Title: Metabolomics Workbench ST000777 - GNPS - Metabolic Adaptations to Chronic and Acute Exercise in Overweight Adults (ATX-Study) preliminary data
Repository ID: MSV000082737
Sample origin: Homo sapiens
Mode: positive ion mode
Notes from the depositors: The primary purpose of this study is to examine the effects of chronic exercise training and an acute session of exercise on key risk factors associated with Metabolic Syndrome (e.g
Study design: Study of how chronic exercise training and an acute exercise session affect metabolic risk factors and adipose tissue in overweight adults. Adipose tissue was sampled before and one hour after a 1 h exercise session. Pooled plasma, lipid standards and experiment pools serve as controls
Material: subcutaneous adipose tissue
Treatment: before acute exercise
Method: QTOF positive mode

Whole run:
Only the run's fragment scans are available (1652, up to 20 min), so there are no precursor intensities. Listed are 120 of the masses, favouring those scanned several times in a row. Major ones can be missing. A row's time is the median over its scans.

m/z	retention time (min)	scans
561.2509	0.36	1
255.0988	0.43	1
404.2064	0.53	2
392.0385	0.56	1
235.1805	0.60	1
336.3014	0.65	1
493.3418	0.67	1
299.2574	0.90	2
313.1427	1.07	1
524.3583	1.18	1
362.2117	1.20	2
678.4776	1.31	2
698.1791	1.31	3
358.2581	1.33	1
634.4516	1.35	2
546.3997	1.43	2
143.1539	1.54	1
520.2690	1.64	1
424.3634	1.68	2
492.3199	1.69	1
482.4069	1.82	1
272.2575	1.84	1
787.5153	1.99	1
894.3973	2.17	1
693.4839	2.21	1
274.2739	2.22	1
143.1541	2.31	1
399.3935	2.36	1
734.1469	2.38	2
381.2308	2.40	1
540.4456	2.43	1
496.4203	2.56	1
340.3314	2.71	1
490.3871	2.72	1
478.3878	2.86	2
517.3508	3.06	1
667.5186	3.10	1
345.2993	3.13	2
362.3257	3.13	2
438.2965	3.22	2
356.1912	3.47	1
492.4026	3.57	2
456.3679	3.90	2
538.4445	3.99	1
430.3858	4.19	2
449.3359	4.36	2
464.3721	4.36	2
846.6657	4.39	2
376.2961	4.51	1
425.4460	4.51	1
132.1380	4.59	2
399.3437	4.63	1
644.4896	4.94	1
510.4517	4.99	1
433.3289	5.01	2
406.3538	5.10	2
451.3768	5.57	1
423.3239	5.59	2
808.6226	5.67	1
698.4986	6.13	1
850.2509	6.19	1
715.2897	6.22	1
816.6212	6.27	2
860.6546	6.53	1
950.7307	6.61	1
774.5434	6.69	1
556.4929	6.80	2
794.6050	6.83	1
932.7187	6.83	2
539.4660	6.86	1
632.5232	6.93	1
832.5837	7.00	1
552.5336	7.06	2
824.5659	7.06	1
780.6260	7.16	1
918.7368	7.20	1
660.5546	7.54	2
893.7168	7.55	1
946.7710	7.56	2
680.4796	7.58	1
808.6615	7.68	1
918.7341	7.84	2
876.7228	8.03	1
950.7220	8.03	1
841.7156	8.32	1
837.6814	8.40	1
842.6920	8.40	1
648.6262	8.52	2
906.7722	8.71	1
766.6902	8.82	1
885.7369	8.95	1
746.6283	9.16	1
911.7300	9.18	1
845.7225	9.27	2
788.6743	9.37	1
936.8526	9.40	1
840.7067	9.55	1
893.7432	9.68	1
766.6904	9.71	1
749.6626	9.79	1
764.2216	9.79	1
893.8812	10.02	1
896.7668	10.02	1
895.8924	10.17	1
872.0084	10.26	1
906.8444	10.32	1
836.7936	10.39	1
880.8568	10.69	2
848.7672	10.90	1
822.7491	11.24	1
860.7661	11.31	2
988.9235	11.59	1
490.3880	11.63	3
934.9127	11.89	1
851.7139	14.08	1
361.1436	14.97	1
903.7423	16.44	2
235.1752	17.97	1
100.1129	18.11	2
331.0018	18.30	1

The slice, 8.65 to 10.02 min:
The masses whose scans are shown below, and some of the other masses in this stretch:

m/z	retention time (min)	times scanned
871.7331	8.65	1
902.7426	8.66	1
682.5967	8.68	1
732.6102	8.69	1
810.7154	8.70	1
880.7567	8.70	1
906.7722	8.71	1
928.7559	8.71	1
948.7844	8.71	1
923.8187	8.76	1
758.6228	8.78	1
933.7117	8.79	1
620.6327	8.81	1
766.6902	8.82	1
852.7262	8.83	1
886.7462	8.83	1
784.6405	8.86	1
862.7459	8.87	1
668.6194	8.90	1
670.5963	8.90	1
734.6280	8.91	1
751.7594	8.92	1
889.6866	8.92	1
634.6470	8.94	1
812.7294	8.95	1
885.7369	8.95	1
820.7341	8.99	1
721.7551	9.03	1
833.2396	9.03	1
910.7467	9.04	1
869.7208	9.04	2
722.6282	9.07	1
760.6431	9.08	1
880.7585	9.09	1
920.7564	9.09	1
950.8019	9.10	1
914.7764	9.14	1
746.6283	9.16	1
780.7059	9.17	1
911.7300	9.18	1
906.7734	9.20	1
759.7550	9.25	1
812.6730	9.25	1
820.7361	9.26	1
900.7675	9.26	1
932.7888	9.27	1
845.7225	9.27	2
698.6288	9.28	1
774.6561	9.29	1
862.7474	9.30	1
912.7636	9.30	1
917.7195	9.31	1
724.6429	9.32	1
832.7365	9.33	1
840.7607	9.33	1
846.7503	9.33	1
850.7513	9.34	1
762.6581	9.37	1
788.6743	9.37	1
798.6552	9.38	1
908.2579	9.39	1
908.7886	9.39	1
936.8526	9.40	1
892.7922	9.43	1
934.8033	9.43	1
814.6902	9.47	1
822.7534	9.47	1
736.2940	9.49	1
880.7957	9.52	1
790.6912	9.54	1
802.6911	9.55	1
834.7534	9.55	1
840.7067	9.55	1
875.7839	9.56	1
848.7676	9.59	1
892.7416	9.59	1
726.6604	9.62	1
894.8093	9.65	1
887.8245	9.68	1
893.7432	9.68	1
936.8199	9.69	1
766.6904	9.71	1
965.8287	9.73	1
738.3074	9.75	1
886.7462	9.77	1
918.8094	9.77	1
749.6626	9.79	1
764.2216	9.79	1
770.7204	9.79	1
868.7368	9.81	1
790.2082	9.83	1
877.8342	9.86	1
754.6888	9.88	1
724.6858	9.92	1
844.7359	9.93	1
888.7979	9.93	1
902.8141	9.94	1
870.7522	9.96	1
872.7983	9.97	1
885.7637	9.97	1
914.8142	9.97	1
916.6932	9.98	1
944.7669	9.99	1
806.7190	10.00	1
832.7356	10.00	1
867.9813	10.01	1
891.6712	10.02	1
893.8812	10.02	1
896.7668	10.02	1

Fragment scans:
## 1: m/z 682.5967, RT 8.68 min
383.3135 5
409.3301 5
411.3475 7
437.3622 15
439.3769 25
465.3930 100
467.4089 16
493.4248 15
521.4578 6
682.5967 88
triacylglycerol; TG 38:1; C41H76O6; [M+NH4]+.
Peak formulas, by exact mass:
383.3135 = C23H43O4+
409.3301 = C25H45O4+
411.3475 = C25H47O4+
437.3622 = C27H49O4+
439.3769 = C27H51O4+
465.3930 = C29H53O4+
467.4089 = C29H55O4+
493.4248 = C31H57O4+
521.4578 = C33H61O4+
682.5967 = C41H80NO6+ precursor

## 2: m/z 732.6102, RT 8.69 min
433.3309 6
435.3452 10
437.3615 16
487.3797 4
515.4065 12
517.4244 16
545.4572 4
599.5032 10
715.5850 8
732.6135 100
triacylglycerol; TG 42:4; C45H78O6; [M+NH4]+.
Peak formulas, by exact mass:
433.3309 = C27H45O4+
435.3452 = C27H47O4+
437.3615 = C27H49O4+
487.3797 = C31H51O4+
515.4065 = C33H55O4+
517.4244 = C33H57O4+
545.4572 = C35H61O4+
599.5032 = C39H67O4+
715.5850 = C45H79O6+
732.6135 = C45H82NO6+ precursor

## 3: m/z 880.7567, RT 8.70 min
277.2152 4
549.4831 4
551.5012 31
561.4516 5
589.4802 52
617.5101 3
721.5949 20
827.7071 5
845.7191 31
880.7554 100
Composition C53H102NO8+; not identified further.
Peak formulas, by exact mass:
277.2152 = C18H29O2+
551.5012 = C35H67O4+
721.5949 = C44H81O7+
827.7071 = C53H95O6+
845.7191 = C53H97O7+
880.7554 = C53H102NO8+ precursor

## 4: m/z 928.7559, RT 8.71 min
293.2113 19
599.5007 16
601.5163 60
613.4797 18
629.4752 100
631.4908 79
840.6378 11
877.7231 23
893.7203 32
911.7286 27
Composition C55H103NNaO8+; not identified further. This ion alone may not settle the call.
Peak formulas, by exact mass:
293.2113 = C18H29O3+
613.4797 = C37H66NaO5+
629.4752 = C37H66NaO6+
911.7286 = C55H100NaO8+

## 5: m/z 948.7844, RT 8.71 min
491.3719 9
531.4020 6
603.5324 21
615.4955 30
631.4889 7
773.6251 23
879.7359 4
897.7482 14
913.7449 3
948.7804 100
Ion formula probably C57H106NO9+.
Peak formulas, by exact mass:
491.3719 = C30H51O5+
531.4020 = C33H55O5+
603.5324 = C39H71O4+
615.4955 = C39H67O5+
773.6251 = C48H85O7+
879.7359 = C56H97NO6+•
913.7449 = C57H101O8+
948.7804 = C57H106NO9+ precursor

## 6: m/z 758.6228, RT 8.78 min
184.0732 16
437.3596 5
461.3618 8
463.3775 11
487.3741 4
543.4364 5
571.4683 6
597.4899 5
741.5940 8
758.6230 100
Level 4: C47H84NO6+.
Peak formulas, by exact mass:
437.3596 = C27H49O4+
461.3618 = C29H49O4+
463.3775 = C29H51O4+
571.4683 = C37H63O4+
597.4899 = C39H65O4+
758.6230 = C47H84NO6+ precursor

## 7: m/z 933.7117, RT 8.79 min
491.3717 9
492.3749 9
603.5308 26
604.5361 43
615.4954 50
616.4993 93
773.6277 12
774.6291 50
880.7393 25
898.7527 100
Ion formula probably C57H98NaO8+. This ion alone may not settle the call.

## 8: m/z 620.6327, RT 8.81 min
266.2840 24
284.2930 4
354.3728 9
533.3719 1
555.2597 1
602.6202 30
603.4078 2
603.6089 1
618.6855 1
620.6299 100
Composition C41H82NO2+; not identified further.
Peak formulas, by exact mass:
266.2840 = C18H36N+
284.2930 = C18H38NO+
354.3728 = C23H48NO+
602.6202 = C41H80NO+
620.6299 = C41H82NO2+ precursor

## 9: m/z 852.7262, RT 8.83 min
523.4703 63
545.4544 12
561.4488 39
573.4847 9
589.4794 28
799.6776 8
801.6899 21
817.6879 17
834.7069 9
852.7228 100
Ion formula probably C51H98NO8+.

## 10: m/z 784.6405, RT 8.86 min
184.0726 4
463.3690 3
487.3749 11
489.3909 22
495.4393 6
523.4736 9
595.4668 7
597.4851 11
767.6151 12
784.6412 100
triacylglycerol; TG 46:6; C49H82O6; [M+NH4]+. Sum composition; the individual chains are not resolved.
Peak formulas, by exact mass:
487.3749 = C31H51O4+
489.3909 = C31H53O4+
495.4393 = C31H59O4+
523.4736 = C33H63O4+
597.4851 = C39H65O4+
767.6151 = C49H83O6+
784.6412 = C49H86NO6+ precursor

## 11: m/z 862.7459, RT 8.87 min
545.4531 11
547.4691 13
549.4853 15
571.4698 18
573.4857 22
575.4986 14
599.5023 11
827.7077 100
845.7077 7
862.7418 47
C53H100NO7+; most likely C53H96O7 as [M+NH4]+. No structure assigned.
Peak formulas, by exact mass:
545.4531 = C35H61O4+
547.4691 = C35H63O4+
549.4853 = C35H65O4+
573.4857 = C37H65O4+
827.7077 = C53H95O6+
862.7418 = C53H100NO7+ precursor

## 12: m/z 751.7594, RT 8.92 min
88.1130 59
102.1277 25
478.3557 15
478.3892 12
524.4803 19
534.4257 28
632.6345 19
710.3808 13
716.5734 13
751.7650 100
Low-mass fragments fit 102.1277 C6H16N+, 88.1130 C5H14N+.

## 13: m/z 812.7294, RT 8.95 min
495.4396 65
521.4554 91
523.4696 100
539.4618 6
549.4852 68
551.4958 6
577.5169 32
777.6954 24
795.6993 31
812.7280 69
Ion formula probably C49H98NO7+.

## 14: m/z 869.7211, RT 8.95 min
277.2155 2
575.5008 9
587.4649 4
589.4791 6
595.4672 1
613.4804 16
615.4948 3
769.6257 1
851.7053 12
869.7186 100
Ion formula probably C55H97O7+.
Peak formulas, by exact mass:
277.2155 = C18H29O2+
575.5008 = C37H67O4+
587.4649 = C37H63O5+
589.4791 = C37H65O5+
613.4804 = C39H65O5+
615.4948 = C39H67O5+
869.7186 = C55H97O7+ precursor

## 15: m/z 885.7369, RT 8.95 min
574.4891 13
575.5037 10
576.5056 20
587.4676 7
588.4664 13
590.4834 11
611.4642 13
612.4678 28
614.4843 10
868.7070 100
Ion formula probably C55H98NO7+. What was isolated is the M+1 isotope of that ion.

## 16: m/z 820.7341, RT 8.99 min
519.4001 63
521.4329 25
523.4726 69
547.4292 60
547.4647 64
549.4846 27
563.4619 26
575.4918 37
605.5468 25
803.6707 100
Composition C51H98NO6+; not identified further.

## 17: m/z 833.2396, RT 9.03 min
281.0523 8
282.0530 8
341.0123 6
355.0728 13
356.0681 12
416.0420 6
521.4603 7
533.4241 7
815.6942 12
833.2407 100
Unknown.

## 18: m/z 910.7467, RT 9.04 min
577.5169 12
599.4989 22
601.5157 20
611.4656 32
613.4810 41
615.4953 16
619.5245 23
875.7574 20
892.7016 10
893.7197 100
Ion formula probably C55H101NNaO7+. This ion alone may not settle the call.
Peak formulas, by exact mass:
599.4989 = C37H68NaO4+
611.4656 = C37H64NaO5+
619.5245 = C37H72NaO5+
893.7197 = C55H98NaO7+

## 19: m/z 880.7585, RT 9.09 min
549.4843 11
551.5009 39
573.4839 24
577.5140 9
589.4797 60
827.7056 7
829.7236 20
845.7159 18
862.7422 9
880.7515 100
Unassigned.

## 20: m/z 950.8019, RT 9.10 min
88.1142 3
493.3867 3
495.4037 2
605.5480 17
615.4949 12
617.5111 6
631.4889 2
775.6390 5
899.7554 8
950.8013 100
Ion formula probably C57H108NO9+.
Peak formulas, by exact mass:
493.3867 = C30H53O5+
495.4037 = C30H55O5+
605.5480 = C39H73O4+
617.5111 = C39H69O5+
899.7554 = C56H101NO7+•
950.8013 = C57H108NO9+ precursor

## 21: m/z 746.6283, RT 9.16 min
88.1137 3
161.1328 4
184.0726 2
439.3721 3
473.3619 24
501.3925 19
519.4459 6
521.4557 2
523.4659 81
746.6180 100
Composition C46H84NO6+; not identified further.

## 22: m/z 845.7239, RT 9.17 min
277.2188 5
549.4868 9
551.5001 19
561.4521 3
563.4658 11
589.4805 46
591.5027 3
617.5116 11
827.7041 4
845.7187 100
Ion formula probably C53H97O7+.
Peak formulas, by exact mass:
549.4868 = C35H65O4+
551.5001 = C35H67O4+
561.4521 = C35H61O5+
563.4658 = C35H63O5+
589.4805 = C37H65O5+
617.5116 = C39H69O5+
845.7187 = C53H97O7+ precursor

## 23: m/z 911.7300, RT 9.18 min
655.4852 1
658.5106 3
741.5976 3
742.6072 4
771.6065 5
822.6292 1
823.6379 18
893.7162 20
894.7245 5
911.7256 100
Ion formula probably C55H100NaO8+.
Peak formulas, by exact mass:
658.5106 = C39H71NaO6+•
741.5976 = C45H82NaO6+
771.6065 = C46H84NaO7+
823.6379 = C50H88NaO7+
893.7162 = C55H98NaO7+
894.7245 = C55H99NaO7+•
911.7256 = C55H100NaO8+ precursor

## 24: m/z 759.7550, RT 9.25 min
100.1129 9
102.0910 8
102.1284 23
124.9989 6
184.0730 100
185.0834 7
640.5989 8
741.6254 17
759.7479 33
Low-mass fragments fit 102.1284 C6H16N+, 100.1129 C6H14N+.

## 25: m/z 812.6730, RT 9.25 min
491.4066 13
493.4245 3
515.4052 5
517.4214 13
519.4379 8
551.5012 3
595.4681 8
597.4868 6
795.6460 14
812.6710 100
Level 3: TG 48:6 | C51H86O6 | [M+NH4]+.
Peak formulas, by exact mass:
491.4066 = C31H55O4+
493.4245 = C31H57O4+
519.4379 = C33H59O4+
551.5012 = C35H67O4+
595.4681 = C39H63O4+
597.4868 = C39H65O4+
795.6460 = C51H87O6+
812.6710 = C51H90NO6+ precursor

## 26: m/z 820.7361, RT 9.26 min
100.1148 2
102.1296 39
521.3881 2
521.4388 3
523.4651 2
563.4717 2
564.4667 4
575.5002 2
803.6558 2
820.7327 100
Ion formula probably C51H98NO6+. A better scan would help confirm this.

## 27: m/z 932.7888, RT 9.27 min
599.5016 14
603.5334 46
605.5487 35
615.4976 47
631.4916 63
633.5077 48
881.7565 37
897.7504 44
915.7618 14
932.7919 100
Ion formula probably C57H106NO8+.
Peak formulas, by exact mass:
599.5016 = C39H67O4+
603.5334 = C39H71O4+
605.5487 = C39H73O4+
615.4976 = C39H67O5+
631.4916 = C39H67O6+
633.5077 = C39H69O6+
897.7504 = C57H101O7+
915.7618 = C57H103O8+
932.7919 = C57H106NO8+ precursor

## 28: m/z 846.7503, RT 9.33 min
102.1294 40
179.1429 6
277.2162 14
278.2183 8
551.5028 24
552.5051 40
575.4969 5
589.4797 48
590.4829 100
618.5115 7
Composition C53H100NO6+; not identified further. A better scan would help confirm this.

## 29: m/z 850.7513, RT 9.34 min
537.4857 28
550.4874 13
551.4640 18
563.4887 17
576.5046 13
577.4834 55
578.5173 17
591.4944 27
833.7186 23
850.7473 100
Ion formula probably C52H100NO7+.
Peak formulas, by exact mass:
537.4857 = C34H65O4+
551.4640 = C34H63O5+
563.4887 = C32H67O7+
577.4834 = C36H65O5+
578.5173 = C36H68NO4+
591.4944 = C37H67O5+
833.7186 = C52H97O7+
850.7473 = C52H100NO7+ precursor

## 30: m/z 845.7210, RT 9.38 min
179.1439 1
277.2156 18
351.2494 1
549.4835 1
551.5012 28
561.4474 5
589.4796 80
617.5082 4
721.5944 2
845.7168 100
Ion formula probably C53H97O7+.
Peak formulas, by exact mass:
277.2156 = C18H29O2+
551.5012 = C35H67O4+
589.4796 = C37H65O5+
845.7168 = C53H97O7+ precursor

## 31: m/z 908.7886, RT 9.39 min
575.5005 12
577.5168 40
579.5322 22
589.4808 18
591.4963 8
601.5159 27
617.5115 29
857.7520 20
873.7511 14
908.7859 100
C55H106NO8+; most likely C55H102O8 as [M+NH4]+. No structure assigned.
Peak formulas, by exact mass:
575.5005 = C37H67O4+
577.5168 = C37H69O4+
579.5322 = C37H71O4+
591.4963 = C37H67O5+
873.7511 = C55H101O7+
908.7859 = C55H106NO8+ precursor

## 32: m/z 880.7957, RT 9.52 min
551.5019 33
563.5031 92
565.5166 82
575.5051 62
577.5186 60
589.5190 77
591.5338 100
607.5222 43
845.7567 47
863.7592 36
Ion formula probably C54H106NO7+.
Peak formulas, by exact mass:
551.5019 = C35H67O4+
563.5031 = C36H67O4+
565.5166 = C36H69O4+
577.5186 = C37H69O4+
591.5338 = C38H71O4+
845.7567 = C54H101O6+

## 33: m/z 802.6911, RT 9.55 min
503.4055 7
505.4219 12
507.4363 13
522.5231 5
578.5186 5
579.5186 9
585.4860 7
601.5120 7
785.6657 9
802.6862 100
Ion formula probably C50H92NO6+. A better scan would help confirm this.

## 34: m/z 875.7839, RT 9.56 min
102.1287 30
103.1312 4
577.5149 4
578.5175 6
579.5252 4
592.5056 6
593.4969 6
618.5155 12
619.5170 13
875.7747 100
Ion formula probably C54H103N2O6+. This ion alone may not settle the call.
Peak formulas, by exact mass:
102.1287 = C6H16N+
577.5149 = C32H69N2O6+
578.5175 = C36H68NO4+
592.5056 = C37H68O5+•
619.5170 = C38H69NO5+•
875.7747 = C54H103N2O6+ precursor

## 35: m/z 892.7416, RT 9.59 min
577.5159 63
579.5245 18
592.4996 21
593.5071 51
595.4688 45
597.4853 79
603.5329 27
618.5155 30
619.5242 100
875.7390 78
Ion formula probably C57H98NO6+. A better scan would help confirm this.
Peak formulas, by exact mass:
577.5159 = C37H69O4+
595.4688 = C39H63O4+
597.4853 = C39H65O4+
603.5329 = C39H71O4+
875.7390 = C57H97NO5+•

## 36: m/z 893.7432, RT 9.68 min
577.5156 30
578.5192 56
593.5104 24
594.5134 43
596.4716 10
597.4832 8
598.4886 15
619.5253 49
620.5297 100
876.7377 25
Ion formula probably C57H98NO6+. What was isolated is the M+1 isotope of that ion.

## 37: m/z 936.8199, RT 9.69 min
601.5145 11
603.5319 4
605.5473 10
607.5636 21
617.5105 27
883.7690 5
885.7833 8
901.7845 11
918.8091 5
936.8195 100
Ion formula probably C57H110NO8+.
Peak formulas, by exact mass:
603.5319 = C39H71O4+
605.5473 = C39H73O4+
607.5636 = C39H75O4+
883.7690 = C57H103O6+
885.7833 = C56H103NO6+•
901.7845 = C57H105O7+
918.8091 = C57H108NO7+
936.8195 = C57H110NO8+ precursor

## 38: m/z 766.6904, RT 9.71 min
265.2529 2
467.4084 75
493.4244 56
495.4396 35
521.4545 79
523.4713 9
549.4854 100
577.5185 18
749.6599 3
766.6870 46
triacylglycerol; TG 44:1; C47H88O6; [M+NH4]+.
Peak formulas, by exact mass:
467.4084 = C29H55O4+
493.4244 = C31H57O4+
495.4396 = C31H59O4+
521.4545 = C33H61O4+
523.4713 = C33H63O4+
549.4854 = C35H65O4+
577.5185 = C37H69O4+
766.6870 = C47H92NO6+ precursor

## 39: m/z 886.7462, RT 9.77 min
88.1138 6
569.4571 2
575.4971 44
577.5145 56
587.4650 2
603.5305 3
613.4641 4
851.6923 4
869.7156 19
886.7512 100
Ion formula probably C55H100NO7+. This ion alone may not settle the call.

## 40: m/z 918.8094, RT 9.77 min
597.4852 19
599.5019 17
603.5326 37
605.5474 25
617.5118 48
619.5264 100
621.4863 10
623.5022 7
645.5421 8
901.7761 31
Ion formula probably C57H108NO7+.
Peak formulas, by exact mass:
603.5326 = C39H71O4+
605.5474 = C39H73O4+
617.5118 = C39H69O5+
619.5264 = C39H71O5+
645.5421 = C41H73O5+

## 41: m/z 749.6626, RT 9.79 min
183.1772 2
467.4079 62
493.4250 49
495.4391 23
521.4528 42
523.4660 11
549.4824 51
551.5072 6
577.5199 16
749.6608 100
Elutes with scan 38, and the two masses fit one molecule, C47H88O6, as [M+NH4]+ there and [M+H]+ here. The ion is then C47H89O6+.
Peak formulas, by exact mass:
467.4079 = C29H55O4+
493.4250 = C31H57O4+
495.4391 = C31H59O4+
577.5199 = C37H69O4+
749.6608 = C47H89O6+ precursor

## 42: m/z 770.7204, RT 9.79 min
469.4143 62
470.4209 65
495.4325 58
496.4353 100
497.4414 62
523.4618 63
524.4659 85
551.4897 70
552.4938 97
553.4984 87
Ion formula probably C47H96NO6+.

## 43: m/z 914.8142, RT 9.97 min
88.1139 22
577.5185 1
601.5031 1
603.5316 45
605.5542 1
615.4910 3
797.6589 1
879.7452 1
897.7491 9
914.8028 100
Ion formula probably C58H108NO6+. This spectrum alone may not be enough to confirm it.
Peak formulas, by exact mass:
603.5316 = C39H71O4+

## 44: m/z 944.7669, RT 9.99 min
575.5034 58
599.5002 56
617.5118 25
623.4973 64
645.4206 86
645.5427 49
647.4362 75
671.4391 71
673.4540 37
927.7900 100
Composition C61H102NO6+; not identified further.

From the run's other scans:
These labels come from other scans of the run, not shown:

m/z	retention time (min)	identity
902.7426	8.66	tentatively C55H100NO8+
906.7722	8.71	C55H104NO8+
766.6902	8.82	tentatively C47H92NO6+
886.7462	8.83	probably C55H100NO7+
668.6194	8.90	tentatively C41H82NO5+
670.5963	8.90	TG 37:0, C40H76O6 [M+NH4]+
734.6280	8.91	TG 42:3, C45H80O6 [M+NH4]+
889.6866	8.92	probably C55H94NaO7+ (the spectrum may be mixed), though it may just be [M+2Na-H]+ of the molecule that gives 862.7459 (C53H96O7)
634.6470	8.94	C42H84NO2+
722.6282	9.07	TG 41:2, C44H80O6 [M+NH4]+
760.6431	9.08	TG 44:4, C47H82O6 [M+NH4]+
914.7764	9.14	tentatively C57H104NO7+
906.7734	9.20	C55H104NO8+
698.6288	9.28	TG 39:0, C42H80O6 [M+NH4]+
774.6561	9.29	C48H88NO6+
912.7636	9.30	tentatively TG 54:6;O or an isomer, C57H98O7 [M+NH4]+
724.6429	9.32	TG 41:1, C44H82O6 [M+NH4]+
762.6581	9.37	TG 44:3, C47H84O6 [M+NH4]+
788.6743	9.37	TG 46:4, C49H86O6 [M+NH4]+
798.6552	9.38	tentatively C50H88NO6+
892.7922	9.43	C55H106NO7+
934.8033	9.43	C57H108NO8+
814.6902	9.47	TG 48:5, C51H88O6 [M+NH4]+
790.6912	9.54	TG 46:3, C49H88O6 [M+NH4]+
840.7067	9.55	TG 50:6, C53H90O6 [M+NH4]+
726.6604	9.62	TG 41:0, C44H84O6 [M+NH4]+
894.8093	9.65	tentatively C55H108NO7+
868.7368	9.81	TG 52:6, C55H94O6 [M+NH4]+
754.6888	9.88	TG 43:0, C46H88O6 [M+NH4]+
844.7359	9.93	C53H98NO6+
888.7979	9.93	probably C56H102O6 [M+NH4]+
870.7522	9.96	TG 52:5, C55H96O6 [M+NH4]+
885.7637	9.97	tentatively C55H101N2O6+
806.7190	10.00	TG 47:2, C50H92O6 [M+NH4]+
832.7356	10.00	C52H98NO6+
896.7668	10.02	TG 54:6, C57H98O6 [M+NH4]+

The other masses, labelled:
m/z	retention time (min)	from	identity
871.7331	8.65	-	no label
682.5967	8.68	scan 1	TG 38:1, C41H76O6 [M+NH4]+
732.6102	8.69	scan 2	TG 42:4, C45H78O6 [M+NH4]+
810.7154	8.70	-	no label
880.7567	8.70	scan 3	C53H102NO8+
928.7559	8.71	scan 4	probably C55H103NNaO8+
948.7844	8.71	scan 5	tentatively C57H106NO9+
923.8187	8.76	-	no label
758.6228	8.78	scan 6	C47H84NO6+
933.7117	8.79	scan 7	tentatively C57H98NaO8+
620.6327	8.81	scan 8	C41H82NO2+
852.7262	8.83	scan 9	tentatively C51H98NO8+
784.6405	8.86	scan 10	TG 46:6, C49H82O6 [M+NH4]+
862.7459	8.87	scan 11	probably C53H96O7 [M+NH4]+
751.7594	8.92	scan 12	no label
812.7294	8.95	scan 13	tentatively C49H98NO7+
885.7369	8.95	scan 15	perhaps an isotope peak of C55H98NO7+
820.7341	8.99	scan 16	probably C51H98NO6+
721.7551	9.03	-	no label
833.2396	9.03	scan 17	no label
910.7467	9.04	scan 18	tentatively C55H101NNaO7+
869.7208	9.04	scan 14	tentatively C55H97O7+
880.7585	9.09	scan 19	no label
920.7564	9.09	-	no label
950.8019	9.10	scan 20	tentatively C57H108NO9+
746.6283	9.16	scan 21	probably C46H84NO6+
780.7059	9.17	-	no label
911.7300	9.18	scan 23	tentatively C55H100NaO8+
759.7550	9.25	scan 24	no label
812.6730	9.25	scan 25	TG 48:6, C51H86O6 [M+NH4]+
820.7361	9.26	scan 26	tentatively C51H98NO6+
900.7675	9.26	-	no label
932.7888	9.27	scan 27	tentatively C57H106NO8+
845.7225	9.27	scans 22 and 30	tentatively C53H97O7+
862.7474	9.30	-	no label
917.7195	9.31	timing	probably [M+Na]+ of the molecule that gives 912.7636 (tentatively TG 54:6;O or an isomer)
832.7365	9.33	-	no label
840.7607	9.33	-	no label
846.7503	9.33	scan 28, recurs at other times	probably C53H100NO6+ (perhaps background, or a peak's tail)
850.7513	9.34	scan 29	tentatively C52H100NO7+
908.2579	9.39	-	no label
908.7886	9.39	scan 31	probably C55H102O8 [M+NH4]+
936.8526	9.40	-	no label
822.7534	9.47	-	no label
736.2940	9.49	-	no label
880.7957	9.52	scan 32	tentatively C54H106NO7+
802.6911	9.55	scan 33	tentatively C50H92NO6+
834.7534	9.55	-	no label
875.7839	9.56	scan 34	tentatively C54H103N2O6+
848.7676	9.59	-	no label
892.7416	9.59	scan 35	tentatively C57H98NO6+
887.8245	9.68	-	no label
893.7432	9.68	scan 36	perhaps an isotope peak of C57H98NO6+
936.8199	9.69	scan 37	tentatively C57H110NO8+
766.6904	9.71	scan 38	TG 44:1, C47H88O6 [M+NH4]+
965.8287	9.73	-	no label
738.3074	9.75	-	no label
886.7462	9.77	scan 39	tentatively C55H100NO7+
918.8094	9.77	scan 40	tentatively C57H108NO7+
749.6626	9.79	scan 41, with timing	probably [M+H]+ of the molecule that gives 766.6904 (TG 44:1)
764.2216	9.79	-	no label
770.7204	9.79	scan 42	tentatively C47H96NO6+
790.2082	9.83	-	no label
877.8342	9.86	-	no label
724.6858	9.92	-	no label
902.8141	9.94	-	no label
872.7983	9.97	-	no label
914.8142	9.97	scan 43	tentatively C58H108NO6+
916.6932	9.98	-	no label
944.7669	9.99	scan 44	probably C61H102NO6+
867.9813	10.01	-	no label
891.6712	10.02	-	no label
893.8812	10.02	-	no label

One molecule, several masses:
- At 9.30 min, 2 masses probably come from one molecule, tentatively TG 54:6;O or an isomer (C57H98O7): 912.7636 [M+NH4]+ and 917.7195 [M+Na]+.
- At 9.71 min, 2 masses probably come from one molecule, TG 44:1 (C47H88O6): 766.6904 [M+NH4]+ and 749.6626 [M+H]+.